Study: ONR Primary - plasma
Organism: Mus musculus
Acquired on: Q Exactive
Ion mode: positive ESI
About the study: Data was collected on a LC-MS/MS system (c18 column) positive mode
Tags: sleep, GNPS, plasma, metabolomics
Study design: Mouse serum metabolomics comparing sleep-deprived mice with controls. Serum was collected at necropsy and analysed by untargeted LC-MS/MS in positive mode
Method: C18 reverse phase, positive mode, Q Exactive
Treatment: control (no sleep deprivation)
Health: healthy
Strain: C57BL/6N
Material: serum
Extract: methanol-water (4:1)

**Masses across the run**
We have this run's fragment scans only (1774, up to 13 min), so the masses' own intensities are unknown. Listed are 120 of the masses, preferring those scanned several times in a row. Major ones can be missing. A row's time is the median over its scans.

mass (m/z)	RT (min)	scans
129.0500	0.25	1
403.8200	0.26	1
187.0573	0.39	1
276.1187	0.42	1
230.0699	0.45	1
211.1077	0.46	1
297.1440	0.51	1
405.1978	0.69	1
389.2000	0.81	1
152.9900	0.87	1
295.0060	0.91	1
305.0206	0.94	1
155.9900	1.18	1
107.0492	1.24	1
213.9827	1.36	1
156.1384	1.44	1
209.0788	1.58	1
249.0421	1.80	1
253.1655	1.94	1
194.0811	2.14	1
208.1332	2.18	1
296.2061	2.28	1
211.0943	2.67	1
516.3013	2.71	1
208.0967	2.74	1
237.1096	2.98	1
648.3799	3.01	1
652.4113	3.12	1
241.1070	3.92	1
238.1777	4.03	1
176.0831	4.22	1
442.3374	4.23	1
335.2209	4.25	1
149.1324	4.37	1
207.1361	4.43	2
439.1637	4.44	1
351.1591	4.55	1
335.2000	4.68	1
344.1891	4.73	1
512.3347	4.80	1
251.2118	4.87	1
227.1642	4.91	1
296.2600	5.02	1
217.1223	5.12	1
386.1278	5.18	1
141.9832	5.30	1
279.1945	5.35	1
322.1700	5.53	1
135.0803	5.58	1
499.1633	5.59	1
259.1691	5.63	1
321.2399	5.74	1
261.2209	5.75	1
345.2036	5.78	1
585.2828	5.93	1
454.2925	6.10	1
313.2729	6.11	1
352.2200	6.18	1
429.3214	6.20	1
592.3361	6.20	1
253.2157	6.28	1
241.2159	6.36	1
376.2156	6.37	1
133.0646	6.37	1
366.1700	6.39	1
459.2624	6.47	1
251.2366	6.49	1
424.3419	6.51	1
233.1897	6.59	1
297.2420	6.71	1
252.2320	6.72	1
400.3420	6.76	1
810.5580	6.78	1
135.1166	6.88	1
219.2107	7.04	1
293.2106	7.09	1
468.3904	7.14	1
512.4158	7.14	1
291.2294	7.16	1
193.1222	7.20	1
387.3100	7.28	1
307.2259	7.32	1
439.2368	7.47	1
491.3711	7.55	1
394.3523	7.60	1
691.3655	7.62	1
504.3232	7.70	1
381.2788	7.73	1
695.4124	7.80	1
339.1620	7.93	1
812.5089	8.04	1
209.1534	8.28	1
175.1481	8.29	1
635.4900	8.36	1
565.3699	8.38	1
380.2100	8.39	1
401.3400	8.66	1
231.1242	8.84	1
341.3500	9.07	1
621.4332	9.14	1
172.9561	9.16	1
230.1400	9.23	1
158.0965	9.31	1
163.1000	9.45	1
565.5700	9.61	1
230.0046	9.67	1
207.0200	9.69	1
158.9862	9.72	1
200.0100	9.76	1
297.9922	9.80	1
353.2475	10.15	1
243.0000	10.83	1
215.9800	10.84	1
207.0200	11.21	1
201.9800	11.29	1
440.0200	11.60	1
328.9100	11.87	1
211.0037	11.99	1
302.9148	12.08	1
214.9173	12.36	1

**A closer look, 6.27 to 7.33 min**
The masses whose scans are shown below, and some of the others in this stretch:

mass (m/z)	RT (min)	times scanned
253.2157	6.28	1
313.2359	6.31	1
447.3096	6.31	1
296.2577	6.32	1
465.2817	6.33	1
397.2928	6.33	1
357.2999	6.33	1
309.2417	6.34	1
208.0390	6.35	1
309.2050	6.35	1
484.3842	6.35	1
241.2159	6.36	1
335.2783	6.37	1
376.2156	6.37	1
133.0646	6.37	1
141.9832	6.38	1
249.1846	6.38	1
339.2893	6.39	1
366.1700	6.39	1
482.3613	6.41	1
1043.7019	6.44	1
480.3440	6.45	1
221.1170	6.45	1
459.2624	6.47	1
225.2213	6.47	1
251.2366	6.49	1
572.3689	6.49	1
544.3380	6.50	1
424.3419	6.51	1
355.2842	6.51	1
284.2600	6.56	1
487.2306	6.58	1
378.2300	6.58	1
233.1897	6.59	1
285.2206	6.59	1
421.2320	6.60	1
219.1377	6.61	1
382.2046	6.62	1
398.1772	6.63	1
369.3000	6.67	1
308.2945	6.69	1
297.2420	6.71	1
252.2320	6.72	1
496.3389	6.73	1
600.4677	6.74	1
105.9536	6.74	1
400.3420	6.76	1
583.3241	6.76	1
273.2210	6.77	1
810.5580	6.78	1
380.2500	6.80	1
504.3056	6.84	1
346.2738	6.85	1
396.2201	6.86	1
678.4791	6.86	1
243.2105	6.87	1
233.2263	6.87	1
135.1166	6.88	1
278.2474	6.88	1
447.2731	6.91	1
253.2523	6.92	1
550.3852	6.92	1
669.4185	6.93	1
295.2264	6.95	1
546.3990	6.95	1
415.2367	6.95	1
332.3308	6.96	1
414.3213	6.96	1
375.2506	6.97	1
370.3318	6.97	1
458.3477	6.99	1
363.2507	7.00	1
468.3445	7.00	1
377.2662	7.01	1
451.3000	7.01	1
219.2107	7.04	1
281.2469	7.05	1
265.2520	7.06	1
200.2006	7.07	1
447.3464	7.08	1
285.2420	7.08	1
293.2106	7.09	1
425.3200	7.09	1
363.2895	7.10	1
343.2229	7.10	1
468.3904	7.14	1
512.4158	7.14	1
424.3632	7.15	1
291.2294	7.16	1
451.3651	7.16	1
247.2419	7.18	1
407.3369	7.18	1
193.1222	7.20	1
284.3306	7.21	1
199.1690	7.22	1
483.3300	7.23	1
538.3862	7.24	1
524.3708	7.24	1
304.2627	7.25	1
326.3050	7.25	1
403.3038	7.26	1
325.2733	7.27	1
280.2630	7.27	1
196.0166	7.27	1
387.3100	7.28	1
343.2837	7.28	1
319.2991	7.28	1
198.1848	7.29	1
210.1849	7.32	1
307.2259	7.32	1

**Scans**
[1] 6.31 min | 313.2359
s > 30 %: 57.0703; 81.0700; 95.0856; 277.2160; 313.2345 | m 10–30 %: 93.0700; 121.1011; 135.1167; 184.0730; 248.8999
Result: Mass differences fit 2 H2O to 277.2160. Small ions: 135.1167 C10H15+, 121.1011 C9H13+, 95.0856 C7H11+, 93.0700 C7H9+, 81.0700 C6H9+, 57.0703 C4H9+.

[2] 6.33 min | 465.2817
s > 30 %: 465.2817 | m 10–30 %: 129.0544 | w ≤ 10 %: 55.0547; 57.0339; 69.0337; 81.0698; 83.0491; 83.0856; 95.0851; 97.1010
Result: Best ion formula, uncertain: C24H42NaO7+. This ion alone may not settle the call. (p = 0.66).
Assigned peaks:
55.0547 = C4H7+
57.0339 = C3H5O+
69.0337 = C4H5O+
81.0698 = C6H9+
83.0491 = C5H7O+
83.0856 = C6H11+
95.0851 = C7H11+
97.1010 = C7H13+
129.0544 = C6H9O3+
465.2817 = C24H42NaO7+ (precursor)

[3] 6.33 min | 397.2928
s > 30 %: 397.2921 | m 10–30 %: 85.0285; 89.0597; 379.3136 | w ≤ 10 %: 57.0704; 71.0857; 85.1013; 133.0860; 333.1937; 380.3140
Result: Small ions: 133.0860 C6H13O3+, 89.0597 C4H9O2+, 85.1013 C6H13+, 85.0285 C4H5O2+, 71.0857 C5H11+, 57.0704 C4H9+.

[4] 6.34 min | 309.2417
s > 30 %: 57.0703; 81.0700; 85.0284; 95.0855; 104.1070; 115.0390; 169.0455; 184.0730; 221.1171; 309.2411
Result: Small ions: 115.0390 C5H7O3+, 104.1070 C5H14NO+, 95.0855 C7H11+, 85.0284 C4H5O2+, 81.0700 C6H9+, 57.0703 C4H9+.

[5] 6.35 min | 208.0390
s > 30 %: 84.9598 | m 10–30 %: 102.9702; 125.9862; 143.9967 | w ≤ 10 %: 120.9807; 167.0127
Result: Reads as calcium adduct ion (CaC7H10N3O2+). (p = 0.80)

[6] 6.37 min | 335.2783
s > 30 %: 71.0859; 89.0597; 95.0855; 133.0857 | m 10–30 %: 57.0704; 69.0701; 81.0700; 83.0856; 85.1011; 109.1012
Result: Ion C18H39O5+, likely [M+H]+ of C18H38O5; structure open. (p = 0.98). Class: Organooxygen compounds.
Candidates for C18H38O5 [M+H]+, with the chance of each:
2-[2-[2-(2-decoxyethoxy)ethoxy]ethoxy]ethanol, CCCCCCCCCCOCCOCCOCCOCCO, p=0.41
something else, p=0.59
Assigned peaks:
57.0704 = C4H9+
69.0701 = C5H9+
71.0859 = C5H11+
81.0700 = C6H9+
83.0856 = C6H11+
85.1011 = C6H13+
95.0855 = C7H11+
109.1012 = C8H13+

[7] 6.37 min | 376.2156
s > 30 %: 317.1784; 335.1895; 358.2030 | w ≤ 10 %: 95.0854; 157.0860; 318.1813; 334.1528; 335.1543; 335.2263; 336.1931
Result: Small ions: 157.0860 C8H13O3+, 95.0854 C7H11+.

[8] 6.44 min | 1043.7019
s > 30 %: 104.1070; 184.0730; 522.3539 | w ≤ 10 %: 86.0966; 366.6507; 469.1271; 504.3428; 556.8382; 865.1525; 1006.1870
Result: Composition C52H105N2O14P2+; not identified further. (p = 0.99). Class: Glycerophospholipids.
Assigned peaks:
86.0966 = C5H12N+
104.1070 = C5H14NO+
184.0730 = C5H15NO4P+
504.3428 = C26H51NO6P+

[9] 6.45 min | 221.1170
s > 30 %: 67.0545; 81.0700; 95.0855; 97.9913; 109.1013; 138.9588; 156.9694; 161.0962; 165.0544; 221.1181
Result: Composition C13H17O3+; not identified further. (p = 0.93).
Assigned peaks:
67.0545 = C5H7+
81.0700 = C6H9+
95.0855 = C7H11+
109.1013 = C8H13+
161.0962 = C11H13O+ (C2H4O2 lost)
165.0544 = C9H9O3+ (C4H8 lost)
221.1181 = C13H17O3+ (precursor)

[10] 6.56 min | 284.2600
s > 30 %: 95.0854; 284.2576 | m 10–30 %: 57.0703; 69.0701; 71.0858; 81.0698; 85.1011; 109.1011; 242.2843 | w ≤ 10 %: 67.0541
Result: Best ion formula, uncertain: C17H34NO2+. (p = 0.79).
Assigned peaks:
57.0703 = C4H9+
67.0541 = C5H7+
69.0701 = C5H9+
71.0858 = C5H11+
81.0698 = C6H9+
85.1011 = C6H13+
95.0854 = C7H11+
109.1011 = C8H13+
284.2576 = C17H34NO2+ (precursor)

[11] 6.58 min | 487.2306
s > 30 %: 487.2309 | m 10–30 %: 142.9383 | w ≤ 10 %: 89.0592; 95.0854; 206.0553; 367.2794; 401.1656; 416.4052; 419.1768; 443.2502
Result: Small ions: 95.0854 C7H11+, 89.0592 C4H9O2+.

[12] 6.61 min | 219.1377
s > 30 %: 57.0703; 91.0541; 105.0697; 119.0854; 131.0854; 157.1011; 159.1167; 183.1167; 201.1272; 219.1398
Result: Composition C14H19O2+; not identified further. (p = 0.99).
Assigned peaks:
57.0703 = C4H9+
91.0541 = C7H7+
105.0697 = C8H9+
119.0854 = C9H11+
131.0854 = C10H11+ (C4H8O2 lost)
157.1011 = C12H13+ (C2H6O2 lost)
159.1167 = C12H15+ (C2H4O2 lost)
183.1167 = C14H15+ (2 H2O lost)
201.1272 = C14H17O+ (H2O lost)
219.1398 = C14H19O2+ (precursor)

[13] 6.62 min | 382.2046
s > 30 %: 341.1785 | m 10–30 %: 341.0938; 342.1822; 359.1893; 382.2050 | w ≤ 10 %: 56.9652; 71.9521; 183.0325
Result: Ranked ion formulas (unconfirmed): C20H32NO4S+, score 0.11.

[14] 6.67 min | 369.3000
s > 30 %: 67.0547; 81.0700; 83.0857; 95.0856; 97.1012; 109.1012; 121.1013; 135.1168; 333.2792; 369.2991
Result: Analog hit: FA 20:3;O2 | [M+H]+ | delta +30.0470 | +C2H6. 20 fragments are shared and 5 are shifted. So [M+H]+ of C22H40O4. The formula is firmer than the structure.
Assigned peaks:
67.0547 = C5H7+
81.0700 = C6H9+
83.0857 = C6H11+
95.0856 = C7H11+
97.1012 = C7H13+
109.1012 = C8H13+
121.1013 = C9H13+
135.1168 = C10H15+
333.2792 = C22H37O2+ (2 H2O lost)
369.2991 = C22H41O4+ (precursor)

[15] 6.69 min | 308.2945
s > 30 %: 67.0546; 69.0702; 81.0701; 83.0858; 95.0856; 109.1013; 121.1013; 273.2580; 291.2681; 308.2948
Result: Composition C20H38NO+; not identified further. (p = 0.99).
Assigned peaks:
67.0546 = C5H7+
69.0702 = C5H9+
81.0701 = C6H9+
83.0858 = C6H11+
95.0856 = C7H11+
109.1013 = C8H13+
121.1013 = C9H13+
273.2580 = C20H33+ (H2O + NH3 lost)
291.2681 = C20H35O+ (NH3 lost)
308.2948 = C20H38NO+ (precursor)

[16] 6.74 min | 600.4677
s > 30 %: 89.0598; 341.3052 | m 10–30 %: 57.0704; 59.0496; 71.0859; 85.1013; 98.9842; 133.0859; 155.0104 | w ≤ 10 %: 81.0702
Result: Likely Polidocanol, CCCCCCCCCCCCOCCOCCOCCOCCOCCOCCOCCOCCOCCO or a close isomer (C30H62O10, [M+NH4]+). (p = 0.73). Class: Organooxygen compounds.
Assigned peaks:
57.0704 = C4H9+
59.0496 = C3H7O+
71.0859 = C5H11+
81.0702 = C6H9+
85.1013 = C6H13+
89.0598 = C4H9O2+
133.0859 = C6H13O3+

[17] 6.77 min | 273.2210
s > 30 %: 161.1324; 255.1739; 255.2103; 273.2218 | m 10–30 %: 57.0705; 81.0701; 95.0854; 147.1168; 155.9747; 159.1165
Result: Composition C19H29O+; not identified further. (p = 1.00). Class: Steroids and steroid derivatives. Possibly formed in the source.
Assigned peaks:
57.0705 = C4H9+
81.0701 = C6H9+
95.0854 = C7H11+
147.1168 = C11H15+
159.1165 = C12H15+
161.1324 = C12H17+
255.2103 = C19H27+ (H2O lost)
273.2218 = C19H29O+ (precursor)

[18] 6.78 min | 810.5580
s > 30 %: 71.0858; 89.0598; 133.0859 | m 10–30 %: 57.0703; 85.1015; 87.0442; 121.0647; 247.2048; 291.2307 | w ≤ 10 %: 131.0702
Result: Ion C41H80NO14+, likely [M+NH4]+ of C41H76O14; structure open. (p = 0.93). Class: Phenol ethers.
Candidates for C41H76O14 [M+NH4]+, with the chance of each:
CCCCCCCCCc1ccc(OCCOCCOCCOCCOCCOCCOCCOCCOCCOCCOCCOCCOCCO)cc1, p=0.46
CCCCCCC(C)(C)c1ccc(OCCOCCOCCOCCOCCOCCOCCOCCOCCOCCOCCOCCOCCO)cc1, p=0.07
CCC(C)CCC(CC)c1ccc(OCCOCCOCCOCCOCCOCCOCCOCCOCCOCCOCCOCCOCCO)cc1, p=0.05
CCCCCC(C)(CC)c1ccc(OCCOCCOCCOCCOCCOCCOCCOCCOCCOCCOCCOCCOCCO)cc1, p=0.04
something else, p=0.38
Assigned peaks:
57.0703 = C4H9+
71.0858 = C5H11+
85.1015 = C6H13+
87.0442 = C4H7O2+
89.0598 = C4H9O2+
121.0647 = C8H9O+
131.0702 = C6H11O3+
133.0859 = C6H13O3+
247.2048 = C17H27O+
291.2307 = C19H31O2+

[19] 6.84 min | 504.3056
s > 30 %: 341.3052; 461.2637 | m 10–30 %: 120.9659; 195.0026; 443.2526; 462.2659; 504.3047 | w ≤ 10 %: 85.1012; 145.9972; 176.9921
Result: LPE 18:0, C23H48NO7P, [M+Na]+ (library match).
Assigned peaks:
145.9972 = C2H6NNaO3P+
176.9921 = C3H7NaO5P+
195.0026 = C3H9NaO6P+
341.3052 = C21H41O3+
443.2526 = C21H41NaO6P+ (C2H7NO lost)
461.2637 = C21H43NaO7P+ (C2H5N lost)
504.3047 = C23H48NNaO7P+ (precursor)

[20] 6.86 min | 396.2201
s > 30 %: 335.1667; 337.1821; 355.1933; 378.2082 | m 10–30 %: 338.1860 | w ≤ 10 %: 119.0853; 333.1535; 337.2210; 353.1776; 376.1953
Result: The ion is best explained as C21H34NO4S+.
Assigned peaks:
119.0853 = C9H11+
335.1667 = C19H27O3S+ (C2H7NO lost)
337.1821 = C19H29O3S+ (C2H5NO lost)
353.1776 = C19H29O4S+ (C2H5N lost)
355.1933 = C19H31O4S+ (C2H3N lost)
378.2082 = C21H32NO3S+ (H2O lost)

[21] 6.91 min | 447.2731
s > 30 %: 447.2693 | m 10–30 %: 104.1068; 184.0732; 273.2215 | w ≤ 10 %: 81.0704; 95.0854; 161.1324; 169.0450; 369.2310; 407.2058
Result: Small ions: 161.1324 C12H17+, 104.1068 C5H14NO+, 95.0854 C7H11+, 81.0704 C6H9+.

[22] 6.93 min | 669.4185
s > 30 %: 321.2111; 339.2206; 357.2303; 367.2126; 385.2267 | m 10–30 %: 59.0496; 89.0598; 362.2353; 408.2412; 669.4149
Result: Small ions: 89.0598 C4H9O2+, 59.0496 C3H7O+.

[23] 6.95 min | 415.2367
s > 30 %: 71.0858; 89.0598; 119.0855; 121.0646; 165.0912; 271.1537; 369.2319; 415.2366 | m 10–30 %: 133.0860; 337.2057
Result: Ranked ion formulas (unconfirmed): C19H35N4O4S+, score 0.16. Mass differences fit CH2O2 to 369.2319. Small ions: 133.0860 C6H13O3+, 121.0646 C8H9O+, 119.0855 C9H11+, 89.0598 C4H9O2+, 71.0858 C5H11+.

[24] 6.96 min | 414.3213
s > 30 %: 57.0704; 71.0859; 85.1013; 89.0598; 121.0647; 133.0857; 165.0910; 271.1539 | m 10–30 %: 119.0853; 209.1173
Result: Composition C23H44NO5+; not identified further. (p = 1.00).
Assigned peaks:
57.0704 = C4H9+
71.0859 = C5H11+
85.1013 = C6H13+
119.0853 = C9H11+
121.0647 = C8H9O+
165.0910 = C10H13O2+
209.1173 = C12H17O3+
271.1539 = C14H23O5+

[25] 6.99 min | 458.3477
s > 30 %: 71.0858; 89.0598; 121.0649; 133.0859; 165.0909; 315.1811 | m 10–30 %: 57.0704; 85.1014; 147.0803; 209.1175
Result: Composition C25H48NO6+; not identified further. (p = 1.00).
Assigned peaks:
57.0704 = C4H9+
71.0858 = C5H11+
85.1014 = C6H13+
121.0649 = C8H9O+
147.0803 = C10H11O+
165.0909 = C10H13O2+
209.1175 = C12H17O3+
315.1811 = C16H27O6+

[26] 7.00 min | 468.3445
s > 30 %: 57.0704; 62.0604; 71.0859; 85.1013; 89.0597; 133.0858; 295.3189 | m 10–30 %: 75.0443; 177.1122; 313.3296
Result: Tentatively the lipid LPE O-18:0 (C23H50NO6P, [M+H]+). (p = 0.56).
Assigned peaks:
57.0704 = C4H9+
62.0604 = C2H8NO+
71.0859 = C5H11+
75.0443 = C3H7O2+
85.1013 = C6H13+

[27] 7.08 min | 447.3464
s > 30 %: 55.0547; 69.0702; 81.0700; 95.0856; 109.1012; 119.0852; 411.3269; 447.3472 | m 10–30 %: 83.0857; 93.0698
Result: Composition C28H47O4+; not identified further. (p = 0.97).
Assigned peaks:
55.0547 = C4H7+
69.0702 = C5H9+
81.0700 = C6H9+
83.0857 = C6H11+
93.0698 = C7H9+
95.0856 = C7H11+
109.1012 = C8H13+
119.0852 = C9H11+
411.3269 = C28H43O2+ (2 H2O lost)
447.3472 = C28H47O4+ (precursor)

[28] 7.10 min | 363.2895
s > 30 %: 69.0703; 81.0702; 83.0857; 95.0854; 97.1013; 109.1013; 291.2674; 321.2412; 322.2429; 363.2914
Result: Best ion formula, uncertain: C23H39O3+. This ion alone may not settle the call. (p = 0.61).
Assigned peaks:
69.0703 = C5H9+
81.0702 = C6H9+
83.0857 = C6H11+
95.0854 = C7H11+
97.1013 = C7H13+
109.1013 = C8H13+
291.2674 = C20H35O+ (C3H4O2 lost)
321.2412 = C20H33O3+ (C3H6 lost)
363.2914 = C23H39O3+ (precursor)

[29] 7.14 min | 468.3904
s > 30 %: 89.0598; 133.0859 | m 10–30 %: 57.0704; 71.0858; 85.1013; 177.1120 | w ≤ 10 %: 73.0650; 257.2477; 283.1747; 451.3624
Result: Tentatively Hexaethylene glycol monododecyl ether, CCCCCCCCCCCCOCCOCCOCCOCCOCCOCCO or a related isomer (C24H50O7, [M+NH4]+). (p = 0.57). Class: Organooxygen compounds.
Assigned peaks:
57.0704 = C4H9+
71.0858 = C5H11+
73.0650 = C4H9O+
85.1013 = C6H13+
257.2477 = C16H33O2+
283.1747 = C12H27O7+
451.3624 = C24H51O7+ (NH3 lost)

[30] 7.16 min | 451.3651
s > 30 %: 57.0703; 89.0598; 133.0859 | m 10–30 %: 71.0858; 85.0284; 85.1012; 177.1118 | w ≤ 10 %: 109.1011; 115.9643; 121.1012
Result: Comes out with scan 29, and together they fit one molecule, C24H50O7, as [M+NH4]+ there and [M+H]+ here. That would make the ion C24H51O7+.
Assigned peaks:
57.0703 = C4H9+
71.0858 = C5H11+
85.0284 = C4H5O2+
85.1012 = C6H13+
109.1011 = C8H13+
121.1012 = C9H13+

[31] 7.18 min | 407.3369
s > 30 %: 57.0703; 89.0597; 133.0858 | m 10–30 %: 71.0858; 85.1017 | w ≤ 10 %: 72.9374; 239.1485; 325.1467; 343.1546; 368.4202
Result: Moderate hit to Laureth-5, CCCCCCCCCCCCOCCOCCOCCOCCOCCO; C22H46O6 as [M+H]+. The formula is firmer than the structure. The spectrum does not place double bonds or branches. Belongs to Organic oxygen compounds / Organooxygen compounds.
Assigned peaks:
57.0703 = C4H9+
71.0858 = C5H11+
85.1017 = C6H13+
239.1485 = C10H23O6+

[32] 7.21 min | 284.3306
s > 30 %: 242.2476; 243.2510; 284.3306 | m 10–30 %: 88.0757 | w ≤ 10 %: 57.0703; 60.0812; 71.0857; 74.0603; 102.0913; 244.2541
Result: Composition C19H42N+; not identified further. This scan alone may not settle the call. Much of the strong signal is not assigned to this ion.

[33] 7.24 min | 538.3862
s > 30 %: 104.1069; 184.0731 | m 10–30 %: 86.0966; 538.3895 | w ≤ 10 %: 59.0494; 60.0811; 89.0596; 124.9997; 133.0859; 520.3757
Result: Lipid: LPC 19:0 (C27H56NO7P, [M+H]+).
Assigned peaks:
59.0494 = C3H7O+
60.0811 = C3H10N+
86.0966 = C5H12N+
104.1069 = C5H14NO+
124.9997 = C2H6O4P+
184.0731 = C5H15NO4P+
538.3895 = C27H57NO7P+ (precursor)

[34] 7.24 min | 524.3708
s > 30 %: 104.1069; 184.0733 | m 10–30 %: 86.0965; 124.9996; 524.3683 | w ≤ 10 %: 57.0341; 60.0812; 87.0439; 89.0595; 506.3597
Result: Fragments are those of a lysophosphatidylcholine. Mass fits LPC 18:0, C26H54NO7P, as [M+H]+. The spectrum gives chain length, not branching or attachment site.
Assigned peaks:
86.0965 = C5H12N+
104.1069 = C5H14NO+
124.9996 = C2H6O4P+
184.0733 = C5H15NO4P+
524.3683 = C26H55NO7P+ (precursor)

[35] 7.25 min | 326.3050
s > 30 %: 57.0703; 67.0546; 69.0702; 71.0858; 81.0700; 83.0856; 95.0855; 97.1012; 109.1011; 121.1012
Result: Composition C20H40NO2+; not identified further. (p = 1.00).
Assigned peaks:
57.0703 = C4H9+
67.0546 = C5H7+
69.0702 = C5H9+
71.0858 = C5H11+
81.0700 = C6H9+
83.0856 = C6H11+
95.0855 = C7H11+
97.1012 = C7H13+
109.1011 = C8H13+
121.1012 = C9H13+

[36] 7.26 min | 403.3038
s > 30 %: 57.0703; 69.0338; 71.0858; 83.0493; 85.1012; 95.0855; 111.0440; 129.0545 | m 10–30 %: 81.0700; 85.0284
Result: Tentatively Span 40, CCCCCCCCCCCCCCCC(=O)OCC(O)C1OCC(O)C1O or a related isomer (C22H42O6, [M+H]+). (p = 0.66).
Assigned peaks:
57.0703 = C4H9+
69.0338 = C4H5O+
71.0858 = C5H11+
81.0700 = C6H9+
83.0493 = C5H7O+
85.0284 = C4H5O2+
85.1012 = C6H13+
95.0855 = C7H11+
111.0440 = C6H7O2+
129.0545 = C6H9O3+

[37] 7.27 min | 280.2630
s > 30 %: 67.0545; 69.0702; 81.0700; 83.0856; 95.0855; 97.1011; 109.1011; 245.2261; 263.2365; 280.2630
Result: Composition C18H34NO+; not identified further. (p = 1.00). Class: Fatty Acyls.
Assigned peaks:
67.0545 = C5H7+
69.0702 = C5H9+
81.0700 = C6H9+
83.0856 = C6H11+
95.0855 = C7H11+
97.1011 = C7H13+
109.1011 = C8H13+
245.2261 = C18H29+ (H2O + NH3 lost)
263.2365 = C18H31O+ (NH3 lost)
280.2630 = C18H34NO+ (precursor)

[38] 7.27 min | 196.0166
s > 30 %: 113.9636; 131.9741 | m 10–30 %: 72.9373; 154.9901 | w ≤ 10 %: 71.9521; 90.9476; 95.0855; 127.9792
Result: Reads as inorganic or metal-containing ion. (p = 0.80)

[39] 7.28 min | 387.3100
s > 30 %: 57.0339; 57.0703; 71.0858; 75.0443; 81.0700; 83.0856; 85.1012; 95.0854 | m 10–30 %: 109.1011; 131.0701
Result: Ion C22H43O5+, likely [M+H]+ of C22H42O5; structure open. (p = 0.85). Class: Glycerolipids.
Assigned peaks:
57.0339 = C3H5O+
57.0703 = C4H9+
71.0858 = C5H11+
75.0443 = C3H7O2+
81.0700 = C6H9+
83.0856 = C6H11+
85.1012 = C6H13+
95.0854 = C7H11+
109.1011 = C8H13+
131.0701 = C6H11O3+

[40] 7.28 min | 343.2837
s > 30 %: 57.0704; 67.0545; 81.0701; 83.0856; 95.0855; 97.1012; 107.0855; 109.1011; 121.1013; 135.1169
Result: Tentatively Eicosanedioic acid, O=C(O)CCCCCCCCCCCCCCCCCCC(=O)O or a related isomer (C20H38O4, [M+H]+). (p = 0.51).
Candidates for C20H38O4 [M+H]+, with the chance of each:
Eicosanedioic acid, O=C(O)CCCCCCCCCCCCCCCCCCC(=O)O, p=0.42
something else, p=0.58
Assigned peaks:
57.0704 = C4H9+
67.0545 = C5H7+
81.0701 = C6H9+
83.0856 = C6H11+
95.0855 = C7H11+
97.1012 = C7H13+
107.0855 = C8H11+
109.1011 = C8H13+
121.1013 = C9H13+
135.1169 = C10H15+

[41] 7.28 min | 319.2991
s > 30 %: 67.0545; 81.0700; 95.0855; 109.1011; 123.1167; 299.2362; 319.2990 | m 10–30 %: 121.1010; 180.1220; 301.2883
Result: Ion C22H39O+, likely [M+H-H2O]+ of C22H40O2; structure open. (p = 0.82). Class: Fatty Acyls.
Assigned peaks:
67.0545 = C5H7+
81.0700 = C6H9+
95.0855 = C7H11+
109.1011 = C8H13+
121.1010 = C9H13+
123.1167 = C9H15+
301.2883 = C22H37+ (H2O lost)
319.2990 = C22H39O+ (precursor)

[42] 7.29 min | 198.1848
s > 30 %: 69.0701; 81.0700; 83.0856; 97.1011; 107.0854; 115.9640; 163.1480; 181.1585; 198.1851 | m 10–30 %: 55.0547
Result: Composition C12H24NO+; not identified further. (p = 1.00). Class: Fatty Acyls.
Assigned peaks:
55.0547 = C4H7+
69.0701 = C5H9+
81.0700 = C6H9+
83.0856 = C6H11+
97.1011 = C7H13+
107.0854 = C8H11+
163.1480 = C12H19+ (H2O + NH3 lost)
181.1585 = C12H21O+ (NH3 lost)
198.1851 = C12H24NO+ (precursor)

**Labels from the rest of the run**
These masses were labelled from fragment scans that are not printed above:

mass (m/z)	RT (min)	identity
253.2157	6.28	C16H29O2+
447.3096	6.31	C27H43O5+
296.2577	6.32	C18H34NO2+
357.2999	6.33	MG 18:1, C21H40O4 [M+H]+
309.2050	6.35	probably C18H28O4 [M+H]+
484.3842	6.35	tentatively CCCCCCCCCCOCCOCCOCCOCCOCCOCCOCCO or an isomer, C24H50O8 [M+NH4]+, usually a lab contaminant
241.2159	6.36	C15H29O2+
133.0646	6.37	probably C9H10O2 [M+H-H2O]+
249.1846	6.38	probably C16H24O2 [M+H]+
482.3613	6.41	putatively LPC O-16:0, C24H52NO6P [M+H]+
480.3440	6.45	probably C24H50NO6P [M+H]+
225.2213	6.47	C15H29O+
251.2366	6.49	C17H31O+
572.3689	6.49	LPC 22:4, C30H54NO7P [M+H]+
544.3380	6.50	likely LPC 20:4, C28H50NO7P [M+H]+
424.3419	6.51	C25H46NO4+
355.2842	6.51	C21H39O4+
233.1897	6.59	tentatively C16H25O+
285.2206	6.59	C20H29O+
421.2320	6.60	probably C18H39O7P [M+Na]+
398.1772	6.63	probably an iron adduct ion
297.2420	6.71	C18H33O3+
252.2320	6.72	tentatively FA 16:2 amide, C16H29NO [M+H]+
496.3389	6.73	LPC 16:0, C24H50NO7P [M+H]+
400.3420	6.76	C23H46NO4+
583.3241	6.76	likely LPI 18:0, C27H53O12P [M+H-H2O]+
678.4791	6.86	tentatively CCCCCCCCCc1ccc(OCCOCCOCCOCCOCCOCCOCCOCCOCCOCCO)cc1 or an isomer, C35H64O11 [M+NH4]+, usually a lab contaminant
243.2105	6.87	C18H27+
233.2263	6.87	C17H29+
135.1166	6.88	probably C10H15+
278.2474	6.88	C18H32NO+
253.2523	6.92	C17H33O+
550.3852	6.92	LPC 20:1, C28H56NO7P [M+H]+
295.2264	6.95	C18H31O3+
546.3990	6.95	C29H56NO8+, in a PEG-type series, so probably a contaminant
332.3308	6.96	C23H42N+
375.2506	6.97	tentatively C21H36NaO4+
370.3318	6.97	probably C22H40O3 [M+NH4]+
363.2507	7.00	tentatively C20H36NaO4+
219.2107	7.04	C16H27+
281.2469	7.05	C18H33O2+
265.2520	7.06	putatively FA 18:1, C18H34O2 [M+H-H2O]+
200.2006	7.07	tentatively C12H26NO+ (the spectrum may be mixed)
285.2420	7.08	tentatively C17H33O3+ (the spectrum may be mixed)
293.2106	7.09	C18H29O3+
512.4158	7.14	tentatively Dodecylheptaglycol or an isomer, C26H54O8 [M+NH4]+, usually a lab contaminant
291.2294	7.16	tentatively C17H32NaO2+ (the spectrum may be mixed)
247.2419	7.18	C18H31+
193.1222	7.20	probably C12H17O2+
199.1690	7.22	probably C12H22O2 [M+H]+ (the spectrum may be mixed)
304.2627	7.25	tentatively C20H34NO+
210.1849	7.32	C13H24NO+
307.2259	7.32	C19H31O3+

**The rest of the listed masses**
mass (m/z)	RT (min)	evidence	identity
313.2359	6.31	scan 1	unknown
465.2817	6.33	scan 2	tentatively C24H42NaO7+
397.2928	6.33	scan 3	unknown
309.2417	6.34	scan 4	unknown
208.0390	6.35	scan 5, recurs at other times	probably a calcium adduct ion (perhaps background, or a peak's tail)
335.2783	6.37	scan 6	probably C18H38O5 [M+H]+
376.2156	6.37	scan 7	unknown
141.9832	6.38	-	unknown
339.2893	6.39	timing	probably [M+H-H2O]+ of the molecule that gives 357.2999 (MG 18:1)
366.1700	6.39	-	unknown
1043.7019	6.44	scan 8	C52H105N2O14P2+
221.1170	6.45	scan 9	C13H17O3+
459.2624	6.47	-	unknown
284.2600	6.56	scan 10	tentatively C17H34NO2+
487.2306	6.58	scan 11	unknown
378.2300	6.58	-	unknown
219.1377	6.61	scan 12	C14H19O2+
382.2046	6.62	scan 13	unknown
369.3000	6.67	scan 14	probably C22H40O4 [M+H]+
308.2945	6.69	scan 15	C20H38NO+
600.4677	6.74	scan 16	likely Polidocanol or an isomer, C30H62O10 [M+NH4]+, usually a lab contaminant
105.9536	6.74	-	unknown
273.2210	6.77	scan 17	C19H29O+
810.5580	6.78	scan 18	probably C41H76O14 [M+NH4]+, in a PEG-type series, so probably a contaminant
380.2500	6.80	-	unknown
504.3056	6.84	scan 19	putatively LPE 18:0, C23H48NO7P [M+Na]+
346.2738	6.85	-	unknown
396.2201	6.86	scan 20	C21H34NO4S+
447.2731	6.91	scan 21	unknown
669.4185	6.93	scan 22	unknown
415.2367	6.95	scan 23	unknown
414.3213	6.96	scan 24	C23H44NO5+
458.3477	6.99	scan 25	C25H48NO6+
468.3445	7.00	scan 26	tentatively LPE O-18:0, C23H50NO6P [M+H]+
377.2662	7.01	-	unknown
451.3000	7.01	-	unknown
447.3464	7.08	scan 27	C28H47O4+
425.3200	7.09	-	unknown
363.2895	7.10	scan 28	tentatively C23H39O3+
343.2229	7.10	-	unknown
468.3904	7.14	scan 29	tentatively Hexaethylene glycol monododecyl ether or an isomer, C24H50O7 [M+NH4]+, usually a lab contaminant
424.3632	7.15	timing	probably [M+NH4]+ of the molecule that gives 407.3369 (tentatively Laureth-5 or an isomer), usually a lab contaminant
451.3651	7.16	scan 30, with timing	probably [M+H]+ of the molecule that gives 468.3904 (tentatively Hexaethylene glycol monododecyl ether or an isomer), usually a lab contaminant
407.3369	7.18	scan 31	tentatively Laureth-5 or an isomer, C22H46O6 [M+H]+, usually a lab contaminant
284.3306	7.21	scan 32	probably C19H42N+ (the spectrum may be mixed)
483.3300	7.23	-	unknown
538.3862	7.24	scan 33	LPC 19:0, C27H56NO7P [M+H]+
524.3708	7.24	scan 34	LPC 18:0, C26H54NO7P [M+H]+
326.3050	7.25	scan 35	C20H40NO2+
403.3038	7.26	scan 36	tentatively Span 40 or an isomer, C22H42O6 [M+H]+, usually a lab contaminant
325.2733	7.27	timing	probably [M+H-H2O]+ of the molecule that gives 343.2837 (tentatively Eicosanedioic acid or an isomer)
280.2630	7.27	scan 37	C18H34NO+
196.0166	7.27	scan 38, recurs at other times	probably an inorganic or metal-containing ion (perhaps background, or a peak's tail)
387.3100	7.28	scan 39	probably C22H42O5 [M+H]+
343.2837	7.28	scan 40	tentatively Eicosanedioic acid or an isomer, C20H38O4 [M+H]+
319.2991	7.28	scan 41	probably C22H40O2 [M+H-H2O]+
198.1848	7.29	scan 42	C12H24NO+

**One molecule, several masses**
- At 6.33 min, 2 masses probably come from one molecule, MG 18:1 (C21H40O4): 357.2999 [M+H]+ and 339.2893 [M+H-H2O]+.
- At 7.14 min, 2 masses probably come from one molecule, tentatively Hexaethylene glycol monododecyl ether or an isomer (C24H50O7), usually a lab contaminant: 468.3904 [M+NH4]+ and 451.3651 [M+H]+.
- At 7.18 min, 2 masses probably come from one molecule, tentatively Laureth-5 or an isomer (C22H46O6), usually a lab contaminant: 407.3369 [M+H]+ and 424.3632 [M+NH4]+.
- At 7.28 min, 2 masses probably come from one molecule, tentatively Eicosanedioic acid or an isomer (C20H38O4): 343.2837 [M+H]+ and 325.2733 [M+H-H2O]+.